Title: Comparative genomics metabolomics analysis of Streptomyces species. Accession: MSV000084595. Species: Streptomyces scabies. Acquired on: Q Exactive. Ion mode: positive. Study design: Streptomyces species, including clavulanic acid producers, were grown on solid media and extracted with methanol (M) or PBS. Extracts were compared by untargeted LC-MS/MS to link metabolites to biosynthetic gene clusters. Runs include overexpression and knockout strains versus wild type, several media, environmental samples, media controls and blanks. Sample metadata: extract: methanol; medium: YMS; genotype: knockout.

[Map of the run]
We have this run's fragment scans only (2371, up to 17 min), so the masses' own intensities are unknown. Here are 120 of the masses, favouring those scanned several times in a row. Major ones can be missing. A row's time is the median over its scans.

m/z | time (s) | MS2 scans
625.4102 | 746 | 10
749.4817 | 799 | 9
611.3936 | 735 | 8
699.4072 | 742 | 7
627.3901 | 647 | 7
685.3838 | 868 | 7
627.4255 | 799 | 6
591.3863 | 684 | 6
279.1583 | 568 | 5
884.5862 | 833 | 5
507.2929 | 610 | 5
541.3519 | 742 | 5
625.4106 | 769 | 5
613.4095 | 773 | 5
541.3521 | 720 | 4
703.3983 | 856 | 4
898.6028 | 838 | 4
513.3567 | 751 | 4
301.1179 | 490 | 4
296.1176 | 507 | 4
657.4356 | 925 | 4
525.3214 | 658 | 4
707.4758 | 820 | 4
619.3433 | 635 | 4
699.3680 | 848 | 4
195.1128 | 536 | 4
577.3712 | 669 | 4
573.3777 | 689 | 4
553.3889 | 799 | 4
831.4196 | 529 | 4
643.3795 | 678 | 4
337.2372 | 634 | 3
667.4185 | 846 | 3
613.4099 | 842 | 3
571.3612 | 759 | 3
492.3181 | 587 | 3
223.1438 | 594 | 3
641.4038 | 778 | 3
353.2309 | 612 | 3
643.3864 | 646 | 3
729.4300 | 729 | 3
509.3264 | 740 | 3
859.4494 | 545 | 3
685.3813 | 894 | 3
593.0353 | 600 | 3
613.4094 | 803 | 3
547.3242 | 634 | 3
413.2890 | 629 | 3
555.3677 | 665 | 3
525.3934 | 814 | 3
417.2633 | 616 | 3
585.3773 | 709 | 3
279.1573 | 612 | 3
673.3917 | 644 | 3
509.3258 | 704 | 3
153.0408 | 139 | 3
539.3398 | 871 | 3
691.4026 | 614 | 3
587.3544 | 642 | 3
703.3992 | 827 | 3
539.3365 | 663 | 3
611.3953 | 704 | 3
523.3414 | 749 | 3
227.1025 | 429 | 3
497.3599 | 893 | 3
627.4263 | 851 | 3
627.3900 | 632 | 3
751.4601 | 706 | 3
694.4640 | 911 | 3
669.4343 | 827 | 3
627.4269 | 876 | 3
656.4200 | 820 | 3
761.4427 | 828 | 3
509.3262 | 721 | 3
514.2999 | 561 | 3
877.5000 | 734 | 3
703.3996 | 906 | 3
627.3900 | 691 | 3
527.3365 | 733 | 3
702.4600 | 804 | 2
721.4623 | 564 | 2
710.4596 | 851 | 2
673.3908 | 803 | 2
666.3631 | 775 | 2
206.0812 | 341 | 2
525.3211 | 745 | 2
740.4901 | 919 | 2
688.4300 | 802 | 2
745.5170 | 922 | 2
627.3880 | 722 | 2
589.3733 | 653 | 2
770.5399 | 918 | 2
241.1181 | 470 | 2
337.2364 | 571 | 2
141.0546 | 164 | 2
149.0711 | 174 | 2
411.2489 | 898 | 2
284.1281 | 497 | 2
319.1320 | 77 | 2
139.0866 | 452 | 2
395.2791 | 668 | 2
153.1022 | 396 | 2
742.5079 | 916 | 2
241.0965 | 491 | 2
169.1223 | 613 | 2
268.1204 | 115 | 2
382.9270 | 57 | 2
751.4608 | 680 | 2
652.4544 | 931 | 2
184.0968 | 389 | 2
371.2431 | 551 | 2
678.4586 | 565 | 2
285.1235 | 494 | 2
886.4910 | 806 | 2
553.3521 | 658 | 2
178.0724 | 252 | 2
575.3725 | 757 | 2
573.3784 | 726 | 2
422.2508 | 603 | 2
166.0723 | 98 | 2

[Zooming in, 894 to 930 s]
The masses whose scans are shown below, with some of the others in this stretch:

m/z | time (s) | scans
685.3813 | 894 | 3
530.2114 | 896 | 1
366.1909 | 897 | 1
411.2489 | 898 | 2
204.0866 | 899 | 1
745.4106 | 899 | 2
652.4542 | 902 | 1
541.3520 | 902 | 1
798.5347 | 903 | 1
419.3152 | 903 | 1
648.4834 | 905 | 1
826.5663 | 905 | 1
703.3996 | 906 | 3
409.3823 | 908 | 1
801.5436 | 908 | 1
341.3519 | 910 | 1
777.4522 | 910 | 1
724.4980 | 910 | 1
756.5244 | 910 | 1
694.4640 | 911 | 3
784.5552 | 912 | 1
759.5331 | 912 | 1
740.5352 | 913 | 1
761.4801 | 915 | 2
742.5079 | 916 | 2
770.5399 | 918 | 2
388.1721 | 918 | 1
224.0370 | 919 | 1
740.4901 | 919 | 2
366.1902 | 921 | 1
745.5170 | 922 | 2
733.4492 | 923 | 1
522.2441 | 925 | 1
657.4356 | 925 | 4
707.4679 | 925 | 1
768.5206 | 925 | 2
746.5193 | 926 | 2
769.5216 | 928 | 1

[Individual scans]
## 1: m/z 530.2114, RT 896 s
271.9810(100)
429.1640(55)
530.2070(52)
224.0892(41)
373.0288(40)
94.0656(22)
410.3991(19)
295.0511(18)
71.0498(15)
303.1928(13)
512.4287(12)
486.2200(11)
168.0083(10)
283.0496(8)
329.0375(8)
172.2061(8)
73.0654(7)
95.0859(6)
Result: Low-mass fragments fit 172.2061 C11H26N+, 95.0859 C7H11+, 94.0656 C6H8N+. Formula: undetermined. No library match.

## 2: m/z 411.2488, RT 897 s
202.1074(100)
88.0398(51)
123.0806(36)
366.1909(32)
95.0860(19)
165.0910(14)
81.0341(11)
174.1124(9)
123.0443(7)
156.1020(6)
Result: Losses from the precursor: C2H7N to 366.1909. Ranked ion formulas (unconfirmed): C21H35N2O6+ 0.78. Assuming C21H35N2O6+: assigned ions: 366.1909 C19H28NO6+, 202.1074 C9H16NO4+, 174.1124 C8H16NO3+, 165.0910 C10H13O2+, 156.1020 C8H14NO2+, 123.0806 C8H11O+, 123.0443 C7H7O2+, 95.0860 C7H11+, 88.0398 C3H6NO2+, 81.0341 C5H5O+. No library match.

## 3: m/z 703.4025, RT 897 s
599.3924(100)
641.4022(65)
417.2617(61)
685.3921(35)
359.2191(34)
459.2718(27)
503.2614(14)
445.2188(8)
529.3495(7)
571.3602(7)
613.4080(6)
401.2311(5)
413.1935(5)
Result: Losses from the precursor: H2O to 685.3921. Formula: undetermined. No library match.

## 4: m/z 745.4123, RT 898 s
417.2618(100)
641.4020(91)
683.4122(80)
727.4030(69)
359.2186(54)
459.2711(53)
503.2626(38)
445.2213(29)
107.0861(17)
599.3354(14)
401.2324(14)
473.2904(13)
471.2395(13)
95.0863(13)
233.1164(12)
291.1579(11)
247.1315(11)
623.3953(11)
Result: Losses from the precursor: H2O to 727.4030. Low-mass fragments fit 107.0861 C8H11+. Formula: undetermined. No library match.

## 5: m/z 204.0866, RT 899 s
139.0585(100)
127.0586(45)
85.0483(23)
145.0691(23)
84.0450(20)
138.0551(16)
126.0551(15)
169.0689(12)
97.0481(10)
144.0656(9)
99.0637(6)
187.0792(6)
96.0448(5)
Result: Composition C8H14NO5+; not identified further. Some main peaks are unassigned, so the spectrum may be mixed.

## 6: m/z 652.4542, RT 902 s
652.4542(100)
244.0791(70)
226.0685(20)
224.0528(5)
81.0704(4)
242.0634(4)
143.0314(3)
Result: Likely formula C38H63NO6 ([M+Na]+, ion C38H63NNaO6+).
Peak assignments: 81.0704 = C6H9+; 143.0314 = C4H8NaO4+; 224.0528 = C8H11NNaO5+; 226.0685 = C8H13NNaO5+; 242.0634 = C8H13NNaO6+; 244.0791 = C8H15NNaO6+; 652.4542 = C38H63NNaO6+ precursor

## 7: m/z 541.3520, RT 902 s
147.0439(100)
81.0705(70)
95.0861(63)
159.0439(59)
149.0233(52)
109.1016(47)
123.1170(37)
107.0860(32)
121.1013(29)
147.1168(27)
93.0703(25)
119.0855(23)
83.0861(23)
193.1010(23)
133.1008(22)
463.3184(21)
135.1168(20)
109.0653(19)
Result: Ranked ion formulas (unconfirmed): C33H49O6+ 0.90; C25H53N2O8S+ 0.10. Assuming C33H49O6+: peaks explained: 193.1010 C15H13+, 159.0439 C10H7O2+, 149.0233 C8H5O3+, 147.1168 C11H15+, 147.0439 C9H7O2+, 135.1168 C10H15+, 133.1008 C10H13+, 123.1170 C9H15+, 121.1013 C9H13+, 119.0855 C9H11+, 109.1016 C8H13+, 109.0653 C7H9O+, 107.0860 C8H11+, 95.0861 C7H11+, 93.0703 C7H9+, 83.0861 C6H11+, 81.0705 C6H9+. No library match.

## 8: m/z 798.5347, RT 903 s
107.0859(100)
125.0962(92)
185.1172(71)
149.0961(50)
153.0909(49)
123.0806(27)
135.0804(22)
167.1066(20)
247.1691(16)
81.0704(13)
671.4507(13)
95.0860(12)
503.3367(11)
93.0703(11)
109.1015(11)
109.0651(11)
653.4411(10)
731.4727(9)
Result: [M+NH4]+ of C43H72O12; a weak lead is COC(=O)C(C)C1OC(CC2CC(OC)C(C)C3(O2)OC(C)(C2CCC(C)(C4OC(C5OC(O)(COC(C)=O)C(C)CC5C)CC4C)O2)CC3C)CCC1C or something close to it.
Peak assignments: 81.0704 = C6H9+; 93.0703 = C7H9+; 95.0860 = C7H11+; 107.0859 = C8H11+; 109.0651 = C7H9O+; 109.1015 = C8H13+; 123.0806 = C8H11O+; 125.0962 = C8H13O+; 135.0804 = C9H11O+; 149.0961 = C10H13O+; 153.0909 = C9H13O2+; 167.1066 = C10H15O2+; 185.1172 = C10H17O3+; 247.1691 = C16H23O2+; 503.3367 = C30H47O6+; 653.4411 = C40H61O7+; 731.4727 = C42H67O10+
Possible structures for C43H72O12 [M+NH4]+ (probability): COC(=O)C(C)C1OC(CC2CC(OC)C(C)C3(O2)OC(C)(C2CCC(C)(C4OC(C5OC(O)(COC(C)=O)C(C)CC5C)CC4C)O2)CC3C)CCC1C: 0.27; COC1CC(CC2CCC(C)C(C(C)C(=O)O)O2)OC2(OC(C)(C3CCC(C)(C4OC(C5OC(COC(C)=O)(OC)C(C)CC5C)CC4C)O3)CC2C)C1C (in silico): 0.03; not listed: 0.70

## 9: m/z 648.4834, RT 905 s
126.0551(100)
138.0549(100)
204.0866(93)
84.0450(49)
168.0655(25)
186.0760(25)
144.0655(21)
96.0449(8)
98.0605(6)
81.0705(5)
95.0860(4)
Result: Tentative composition C38H66NO7+.
Peak assignments: 81.0705 = C6H9+; 84.0450 = C4H6NO+; 95.0860 = C7H11+; 96.0449 = C5H6NO+; 98.0605 = C5H8NO+; 126.0551 = C6H8NO2+; 138.0549 = C7H8NO2+; 144.0655 = C6H10NO3+; 168.0655 = C8H10NO3+; 186.0760 = C8H12NO4+; 204.0866 = C8H14NO5+

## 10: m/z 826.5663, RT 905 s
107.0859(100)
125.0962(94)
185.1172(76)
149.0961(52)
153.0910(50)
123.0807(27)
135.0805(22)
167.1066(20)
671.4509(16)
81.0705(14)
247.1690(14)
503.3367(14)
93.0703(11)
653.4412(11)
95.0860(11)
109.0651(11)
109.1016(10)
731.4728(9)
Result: [M+NH4]+ of C45H76O12; a weak lead is COC1CC(CC2CCC(C)C(C(C)C(=O)O)O2)OC2(OC(C)(C3CCC(C)(C4OC(C5OC(COC(=O)C(C)C)(OC)C(C)CC5C)CC4C)O3)CC2C)C1C or something close to it.
Peak assignments: 81.0705 = C6H9+; 93.0703 = C7H9+; 95.0860 = C7H11+; 107.0859 = C8H11+; 109.0651 = C7H9O+; 109.1016 = C8H13+; 123.0807 = C8H11O+; 125.0962 = C8H13O+; 135.0805 = C9H11O+; 149.0961 = C10H13O+; 153.0910 = C9H13O2+; 167.1066 = C10H15O2+; 185.1172 = C10H17O3+; 247.1690 = C16H23O2+; 503.3367 = C30H47O6+; 731.4728 = C42H67O10+
Possible structures for C45H76O12 [M+NH4]+ (probability): COC1CC(CC2CCC(C)C(C(C)C(=O)O)O2)OC2(OC(C)(C3CCC(C)(C4OC(C5OC(COC(=O)C(C)C)(OC)C(C)CC5C)CC4C)O3)CC2C)C1C: 0.18; COC(=O)C(C)C1OC(CC2CC(OC)C(C)C3(O2)OC(C)(C2CCC(C)(C4OC(C5OC(O)(COC(=O)C(C)C)C(C)CC5C)CC4C)O2)CC3C)CCC1C (in silico): 0.03; not listed: 0.79

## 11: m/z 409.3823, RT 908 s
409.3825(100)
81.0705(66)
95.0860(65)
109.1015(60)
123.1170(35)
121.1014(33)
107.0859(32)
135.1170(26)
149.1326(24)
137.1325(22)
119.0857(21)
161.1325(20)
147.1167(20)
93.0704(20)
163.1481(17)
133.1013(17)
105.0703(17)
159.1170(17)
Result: Tentative composition C30H49+. The call may need more than this one scan.
Peak assignments: 81.0705 = C6H9+; 93.0704 = C7H9+; 95.0860 = C7H11+; 105.0703 = C8H9+; 107.0859 = C8H11+; 109.1015 = C8H13+; 119.0857 = C9H11+; 121.1014 = C9H13+; 123.1170 = C9H15+; 133.1013 = C10H13+; 135.1170 = C10H15+; 137.1325 = C10H17+; 147.1167 = C11H15+; 149.1326 = C11H17+; 159.1170 = C12H15+; 161.1325 = C12H17+; 163.1481 = C12H19+; 409.3825 = C30H49+ precursor

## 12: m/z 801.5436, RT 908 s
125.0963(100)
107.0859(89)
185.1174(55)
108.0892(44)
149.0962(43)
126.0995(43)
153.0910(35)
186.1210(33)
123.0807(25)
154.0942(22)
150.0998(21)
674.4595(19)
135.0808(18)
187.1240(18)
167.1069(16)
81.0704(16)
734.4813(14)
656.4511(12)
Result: Low-mass fragments fit 149.0962 C10H13O+, 135.0808 C9H11O+, 125.0963 C8H13O+, 123.0807 C8H11O+, 107.0859 C8H11+, 81.0704 C6H9+. Formula: undetermined. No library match.

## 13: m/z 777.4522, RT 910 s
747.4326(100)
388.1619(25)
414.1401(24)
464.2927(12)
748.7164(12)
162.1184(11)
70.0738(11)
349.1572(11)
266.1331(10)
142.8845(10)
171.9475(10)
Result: Tentative composition C41H70KO11+. Another ion of the same compound would help confirm this.

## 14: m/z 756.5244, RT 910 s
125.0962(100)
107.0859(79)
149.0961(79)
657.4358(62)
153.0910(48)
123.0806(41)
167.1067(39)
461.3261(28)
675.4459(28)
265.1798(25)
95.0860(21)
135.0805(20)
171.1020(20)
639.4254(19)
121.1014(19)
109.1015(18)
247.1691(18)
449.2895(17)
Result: [M+NH4]+ of C41H70O11; a weak lead is COCC1(O)OC(C2CC(C)C(C3(C)CCC(C4(C)CC(C)C5(OC(CC6CCC(C)C(C(C)C(=O)O)O6)CC(OC)C5C)O4)O3)O2)C(C)CC1C or something close to it.
Peak assignments: 95.0860 = C7H11+; 107.0859 = C8H11+; 109.1015 = C8H13+; 121.1014 = C9H13+; 123.0806 = C8H11O+; 125.0962 = C8H13O+; 135.0805 = C9H11O+; 149.0961 = C10H13O+; 153.0910 = C9H13O2+; 167.1067 = C10H15O2+; 171.1020 = C9H15O3+; 247.1691 = C16H23O2+; 265.1798 = C16H25O3+; 449.2895 = C26H41O6+; 461.3261 = C28H45O5+; 639.4254 = C39H59O7+; 657.4358 = C39H61O8+; 675.4459 = C39H63O9+

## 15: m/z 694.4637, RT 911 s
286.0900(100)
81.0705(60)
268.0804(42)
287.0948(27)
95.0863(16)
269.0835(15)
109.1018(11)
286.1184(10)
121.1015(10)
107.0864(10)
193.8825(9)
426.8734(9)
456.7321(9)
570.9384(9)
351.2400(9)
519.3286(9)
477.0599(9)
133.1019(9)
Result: Tentative composition C40H65NNaO7+.
Peak assignments: 81.0705 = C6H9+; 95.0863 = C7H11+; 107.0864 = C8H11+; 109.1018 = C8H13+; 121.1015 = C9H13+; 133.1019 = C10H13+; 268.0804 = C10H15NNaO6+; 286.0900 = C10H17NNaO7+; 286.1184 = C15H19NaO4+•; 519.3286 = C28H48NaO7+

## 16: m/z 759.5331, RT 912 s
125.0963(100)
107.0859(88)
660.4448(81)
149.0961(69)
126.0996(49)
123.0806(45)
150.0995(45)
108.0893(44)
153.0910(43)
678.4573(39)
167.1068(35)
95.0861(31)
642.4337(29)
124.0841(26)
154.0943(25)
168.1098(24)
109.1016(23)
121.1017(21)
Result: Low-mass fragments fit 149.0961 C10H13O+, 125.0963 C8H13O+, 123.0806 C8H11O+, 121.1017 C9H13+, 109.1016 C8H13+, 107.0859 C8H11+, 95.0861 C7H11+. Formula: undetermined. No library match.

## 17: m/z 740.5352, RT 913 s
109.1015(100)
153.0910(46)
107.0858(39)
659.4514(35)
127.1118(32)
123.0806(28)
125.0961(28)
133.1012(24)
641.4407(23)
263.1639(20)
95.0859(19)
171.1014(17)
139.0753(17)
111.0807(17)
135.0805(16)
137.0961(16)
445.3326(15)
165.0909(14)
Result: Low-mass fragments fit 171.1014 C9H15O3+, 137.0961 C9H13O+, 135.0805 C9H11O+, 133.1012 C10H13+, 127.1118 C8H15O+, 125.0961 C8H13O+, 123.0806 C8H11O+, 111.0807 C7H11O+, 109.1015 C8H13+, 107.0858 C8H11+, 95.0859 C7H11+. Formula: undetermined. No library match.

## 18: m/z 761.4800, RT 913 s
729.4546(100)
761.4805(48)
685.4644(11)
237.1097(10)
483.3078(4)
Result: Appears at about the same time as scan 14, and together they fit one molecule, C41H70O11, as [M+NH4]+ there and [M+Na]+ here. From this scan alone: [M+Na]+ of C41H70O11; a weak lead is COC1CC(CC2CCC(C)C(C(C)C(=O)O)O2)OC2(OC(C)(C3CCC(C)(C4OC(C5OC(CO)(OC)C(C)CC5C)CC4C)O3)CC2C)C1C or something close to it.
Peak assignments: 237.1097 = C11H18NaO4+; 483.3078 = C28H44NaO5+; 685.4644 = C39H66NaO8+ loss of C2H4O3; 729.4546 = C40H66NaO10+ loss of CH4O; 761.4805 = C41H70NaO11+ precursor
Possible structures for C41H70O11 [M+Na]+ (probability): COC1CC(CC2CCC(C)C(C(C)C(=O)O)O2)OC2(OC(C)(C3CCC(C)(C4OC(C5OC(CO)(OC)C(C)CC5C)CC4C)O3)CC2C)C1C: 0.09; COC1CC(CC2CCC(C)C(C(C)C(=O)O)O2)OC2(OC(C)(C3CCC(C)(C4OC(C5OC(OC)(OC)C(C)CC5C)CC4C)O3)CC2C)C1C (in silico): 0.04; not listed: 0.87

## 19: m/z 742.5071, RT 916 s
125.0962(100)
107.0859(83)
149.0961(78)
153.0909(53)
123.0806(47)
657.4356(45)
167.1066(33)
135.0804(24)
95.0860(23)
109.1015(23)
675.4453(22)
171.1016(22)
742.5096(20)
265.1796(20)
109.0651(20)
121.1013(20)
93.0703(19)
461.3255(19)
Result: [M+NH4]+ of C40H68O11; best candidate, uncertain: Nigericin, COC1CC(CC2CCC(C)C(C(C)C(=O)O)O2)OC2(OC(C)(C3CCC(C)(C4OC(C5OC(O)(CO)C(C)CC5C)CC4C)O3)CC2C)C1C.
Peak assignments: 93.0703 = C7H9+; 95.0860 = C7H11+; 107.0859 = C8H11+; 109.0651 = C7H9O+; 109.1015 = C8H13+; 121.1013 = C9H13+; 123.0806 = C8H11O+; 125.0962 = C8H13O+; 135.0804 = C9H11O+; 149.0961 = C10H13O+; 153.0909 = C9H13O2+; 167.1066 = C10H15O2+; 171.1016 = C9H15O3+; 265.1796 = C16H25O3+; 657.4356 = C39H61O8+; 742.5096 = C40H72NO11+ precursor
Possible structures for C40H68O11 [M+NH4]+ (probability): Nigericin, COC1CC(CC2CCC(C)C(C(C)C(=O)O)O2)OC2(OC(C)(C3CCC(C)(C4OC(C5OC(O)(CO)C(C)CC5C)CC4C)O3)CC2C)C1C: 0.53; Abierixin, COC1CC(CC(O)CCC(C)C=C(C)C(=O)O)OC2(OC(C)(C3CCC(C)(C4OC(C5OC(O)(CO)C(C)CC5C)CC4C)O3)CC2C)C1C: 0.12; CC1CC(C)C(O)(CO)OC1C1CC(C)C(C2(C)CCC(C3(C)CC(C)C4(OC(CC5CCC(C)C(C(C)C(=O)O)O5)CC(CO)C4C)O3)O2)O1: 0.04; not listed: 0.31

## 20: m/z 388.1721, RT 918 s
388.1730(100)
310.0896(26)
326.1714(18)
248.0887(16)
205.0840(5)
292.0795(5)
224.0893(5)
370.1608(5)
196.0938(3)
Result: Likely formula C19H27NO6 ([M+Na]+, ion C19H27NNaO6+).

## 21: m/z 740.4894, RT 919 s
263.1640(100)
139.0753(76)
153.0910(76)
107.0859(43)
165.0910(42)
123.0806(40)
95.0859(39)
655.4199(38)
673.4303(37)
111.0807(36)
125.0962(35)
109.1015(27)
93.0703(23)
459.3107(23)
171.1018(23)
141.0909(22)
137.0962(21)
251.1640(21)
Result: Low-mass fragments fit 171.1018 C9H15O3+, 141.0909 C8H13O2+, 137.0962 C9H13O+, 125.0962 C8H13O+, 123.0806 C8H11O+, 111.0807 C7H11O+, 109.1015 C8H13+, 107.0859 C8H11+, 95.0859 C7H11+, 93.0703 C7H9+. Ranked ion formulas (unconfirmed): C47H66NO6+ 0.34. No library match.

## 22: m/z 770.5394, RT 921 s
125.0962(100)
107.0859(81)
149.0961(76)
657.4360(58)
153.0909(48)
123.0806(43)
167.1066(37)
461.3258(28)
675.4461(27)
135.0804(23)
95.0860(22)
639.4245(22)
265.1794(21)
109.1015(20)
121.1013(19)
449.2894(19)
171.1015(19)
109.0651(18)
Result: Likely formula C42H72O11 ([M+NH4]+, ion C42H76NO11+).
Peak assignments: 95.0860 = C7H11+; 107.0859 = C8H11+; 109.0651 = C7H9O+; 109.1015 = C8H13+; 121.1013 = C9H13+; 123.0806 = C8H11O+; 125.0962 = C8H13O+; 135.0804 = C9H11O+; 149.0961 = C10H13O+; 153.0909 = C9H13O2+; 167.1066 = C10H15O2+; 171.1015 = C9H15O3+; 265.1794 = C16H25O3+; 449.2894 = C26H41O6+; 461.3258 = C28H45O5+; 657.4360 = C39H61O8+; 675.4461 = C39H63O9+

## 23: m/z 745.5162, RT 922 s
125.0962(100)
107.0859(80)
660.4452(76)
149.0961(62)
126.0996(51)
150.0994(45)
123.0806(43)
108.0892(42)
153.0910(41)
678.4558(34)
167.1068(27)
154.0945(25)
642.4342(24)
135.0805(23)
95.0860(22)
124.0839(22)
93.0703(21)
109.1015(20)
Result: Low-mass fragments fit 149.0961 C10H13O+, 135.0805 C9H11O+, 125.0962 C8H13O+, 123.0806 C8H11O+, 109.1015 C8H13+, 107.0859 C8H11+, 95.0860 C7H11+, 93.0703 C7H9+. Formula: undetermined. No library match.

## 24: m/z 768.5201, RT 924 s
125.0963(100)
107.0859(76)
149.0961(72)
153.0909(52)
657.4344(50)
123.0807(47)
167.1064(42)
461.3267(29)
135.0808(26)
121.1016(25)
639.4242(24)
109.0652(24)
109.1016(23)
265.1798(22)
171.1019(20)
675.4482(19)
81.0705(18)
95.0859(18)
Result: Low-mass fragments fit 171.1019 C9H15O3+, 149.0961 C10H13O+, 135.0808 C9H11O+, 125.0963 C8H13O+, 123.0807 C8H11O+, 121.1016 C9H13+, 109.1016 C8H13+, 109.0652 C7H9O+, 107.0859 C8H11+, 95.0859 C7H11+, 81.0705 C6H9+. Formula: undetermined. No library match.

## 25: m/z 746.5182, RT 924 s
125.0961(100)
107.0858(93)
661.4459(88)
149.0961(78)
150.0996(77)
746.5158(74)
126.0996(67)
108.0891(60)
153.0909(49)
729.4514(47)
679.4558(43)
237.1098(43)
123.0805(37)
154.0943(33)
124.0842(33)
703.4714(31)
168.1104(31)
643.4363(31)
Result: Low-mass fragments fit 149.0961 C10H13O+, 125.0961 C8H13O+, 123.0805 C8H11O+, 107.0858 C8H11+. Ranked ion formulas (unconfirmed): C41H73NNaO9+ 0.21. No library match.

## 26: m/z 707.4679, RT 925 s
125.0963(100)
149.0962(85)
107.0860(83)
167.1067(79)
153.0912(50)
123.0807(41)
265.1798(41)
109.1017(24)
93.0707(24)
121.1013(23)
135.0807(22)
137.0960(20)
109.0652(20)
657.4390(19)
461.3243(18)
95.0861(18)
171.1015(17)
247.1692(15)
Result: Low-mass fragments fit 171.1015 C9H15O3+, 153.0912 C9H13O2+, 149.0962 C10H13O+, 137.0960 C9H13O+, 135.0807 C9H11O+, 125.0963 C8H13O+, 123.0807 C8H11O+, 121.1013 C9H13+, 109.1017 C8H13+, 109.0652 C7H9O+, 107.0860 C8H11+, 95.0861 C7H11+. Ranked ion formulas (unconfirmed): C47H63O5+ 0.43; C35H67N2O12+ 0.20. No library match.

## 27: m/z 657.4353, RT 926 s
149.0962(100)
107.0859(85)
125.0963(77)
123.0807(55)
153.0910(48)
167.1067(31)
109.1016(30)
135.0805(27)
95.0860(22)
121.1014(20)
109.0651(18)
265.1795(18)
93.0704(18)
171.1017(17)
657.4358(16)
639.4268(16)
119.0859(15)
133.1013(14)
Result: Tentative composition C39H61O8+.
Peak assignments: 93.0704 = C7H9+; 95.0860 = C7H11+; 107.0859 = C8H11+; 109.0651 = C7H9O+; 109.1016 = C8H13+; 119.0859 = C9H11+; 121.1014 = C9H13+; 123.0807 = C8H11O+; 125.0963 = C8H13O+; 133.1013 = C10H13+; 135.0805 = C9H11O+; 149.0962 = C10H13O+; 153.0910 = C9H13O2+; 167.1067 = C10H15O2+; 171.1017 = C9H15O3+; 265.1795 = C16H25O3+; 639.4268 = C39H59O7+ loss of H2O; 657.4358 = C39H61O8+ precursor

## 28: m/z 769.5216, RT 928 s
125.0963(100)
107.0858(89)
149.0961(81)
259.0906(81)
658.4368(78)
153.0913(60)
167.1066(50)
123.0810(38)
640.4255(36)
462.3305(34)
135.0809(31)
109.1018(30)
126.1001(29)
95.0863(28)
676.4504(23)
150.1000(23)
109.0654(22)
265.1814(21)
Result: Tentative composition C41H73N2O11+. Another ion of the same compound would help confirm this.
Peak assignments: 95.0863 = C7H11+; 107.0858 = C8H11+; 109.0654 = C7H9O+; 109.1018 = C8H13+; 123.0810 = C8H11O+; 125.0963 = C8H13O+; 135.0809 = C9H11O+; 149.0961 = C10H13O+; 153.0913 = C9H13O2+; 167.1066 = C10H15O2+; 676.4504 = C34H64N2O11+•

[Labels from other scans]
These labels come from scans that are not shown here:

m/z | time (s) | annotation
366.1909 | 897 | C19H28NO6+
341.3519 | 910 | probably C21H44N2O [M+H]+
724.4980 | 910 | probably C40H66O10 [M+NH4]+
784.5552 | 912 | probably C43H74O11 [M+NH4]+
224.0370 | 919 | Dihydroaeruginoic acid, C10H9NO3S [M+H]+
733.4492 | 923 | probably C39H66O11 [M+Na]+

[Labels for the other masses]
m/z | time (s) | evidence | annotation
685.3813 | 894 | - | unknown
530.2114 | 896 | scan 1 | unknown
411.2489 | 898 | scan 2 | unknown
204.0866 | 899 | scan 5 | probably C8H14NO5+ (the spectrum may be mixed)
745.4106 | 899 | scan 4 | unknown
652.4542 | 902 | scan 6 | probably C38H63NO6 [M+Na]+
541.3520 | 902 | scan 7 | unknown
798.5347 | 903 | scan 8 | tentatively COC(=O)C(C)C1OC(CC2CC(OC)C(C)C3(O2)OC(C)(C2CCC(C)(C4OC(C5OC(O)(COC(C)=O)C(C)CC5C)CC4C)O2)CC3C)CCC1C or an isomer, C43H72O12 [M+NH4]+
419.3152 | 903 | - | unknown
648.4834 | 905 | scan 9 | tentatively C38H66NO7+
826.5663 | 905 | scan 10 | tentatively COC1CC(CC2CCC(C)C(C(C)C(=O)O)O2)OC2(OC(C)(C3CCC(C)(C4OC(C5OC(COC(=O)C(C)C)(OC)C(C)CC5C)CC4C)O3)CC2C)C1C or an isomer, C45H76O12 [M+NH4]+
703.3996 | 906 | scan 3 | unknown
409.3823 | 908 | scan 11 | tentatively C30H49+
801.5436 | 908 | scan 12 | unknown
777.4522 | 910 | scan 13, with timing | probably [M+K]+ of the molecule that gives 756.5244 (C41H70O11)
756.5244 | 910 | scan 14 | tentatively COCC1(O)OC(C2CC(C)C(C3(C)CCC(C4(C)CC(C)C5(OC(CC6CCC(C)C(C(C)C(=O)O)O6)CC(OC)C5C)O4)O3)O2)C(C)CC1C or an isomer, C41H70O11 [M+NH4]+
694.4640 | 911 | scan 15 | tentatively C40H65NNaO7+
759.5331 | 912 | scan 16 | unknown
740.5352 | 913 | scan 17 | unknown
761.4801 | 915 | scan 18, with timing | tentatively COC1CC(CC2CCC(C)C(C(C)C(=O)O)O2)OC2(OC(C)(C3CCC(C)(C4OC(C5OC(CO)(OC)C(C)CC5C)CC4C)O3)CC2C)C1C or an isomer, C41H70O11 [M+Na]+, though it may just be [M+Na]+ of the molecule that gives 756.5244 (C41H70O11)
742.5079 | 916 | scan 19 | tentatively Nigericin, C40H68O11 [M+NH4]+
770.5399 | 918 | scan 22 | probably C42H72O11 [M+NH4]+
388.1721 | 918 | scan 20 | probably C19H27NO6 [M+Na]+
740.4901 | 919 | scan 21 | unknown
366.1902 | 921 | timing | probably [M+H]+ of the molecule that gives 388.1721 (C19H27NO6)
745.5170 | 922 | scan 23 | unknown
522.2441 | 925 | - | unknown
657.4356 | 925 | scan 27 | tentatively C39H61O8+
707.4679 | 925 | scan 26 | unknown
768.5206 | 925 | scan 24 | unknown
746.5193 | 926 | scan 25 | unknown
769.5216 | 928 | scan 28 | tentatively C41H73N2O11+

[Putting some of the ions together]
- At 910 s, 2 masses probably come from one molecule, tentatively COCC1(O)OC(C2CC(C)C(C3(C)CCC(C4(C)CC(C)C5(OC(CC6CCC(C)C(C(C)C(=O)O)O6)CC(OC)C5C)O4)O3)O2)C(C)CC1C or an isomer (C41H70O11): 756.5244 [M+NH4]+ and 777.4522 [M+K]+.
- At 918 s, 2 masses probably come from one molecule, C19H27NO6: 388.1721 [M+Na]+ and 366.1902 [M+H]+.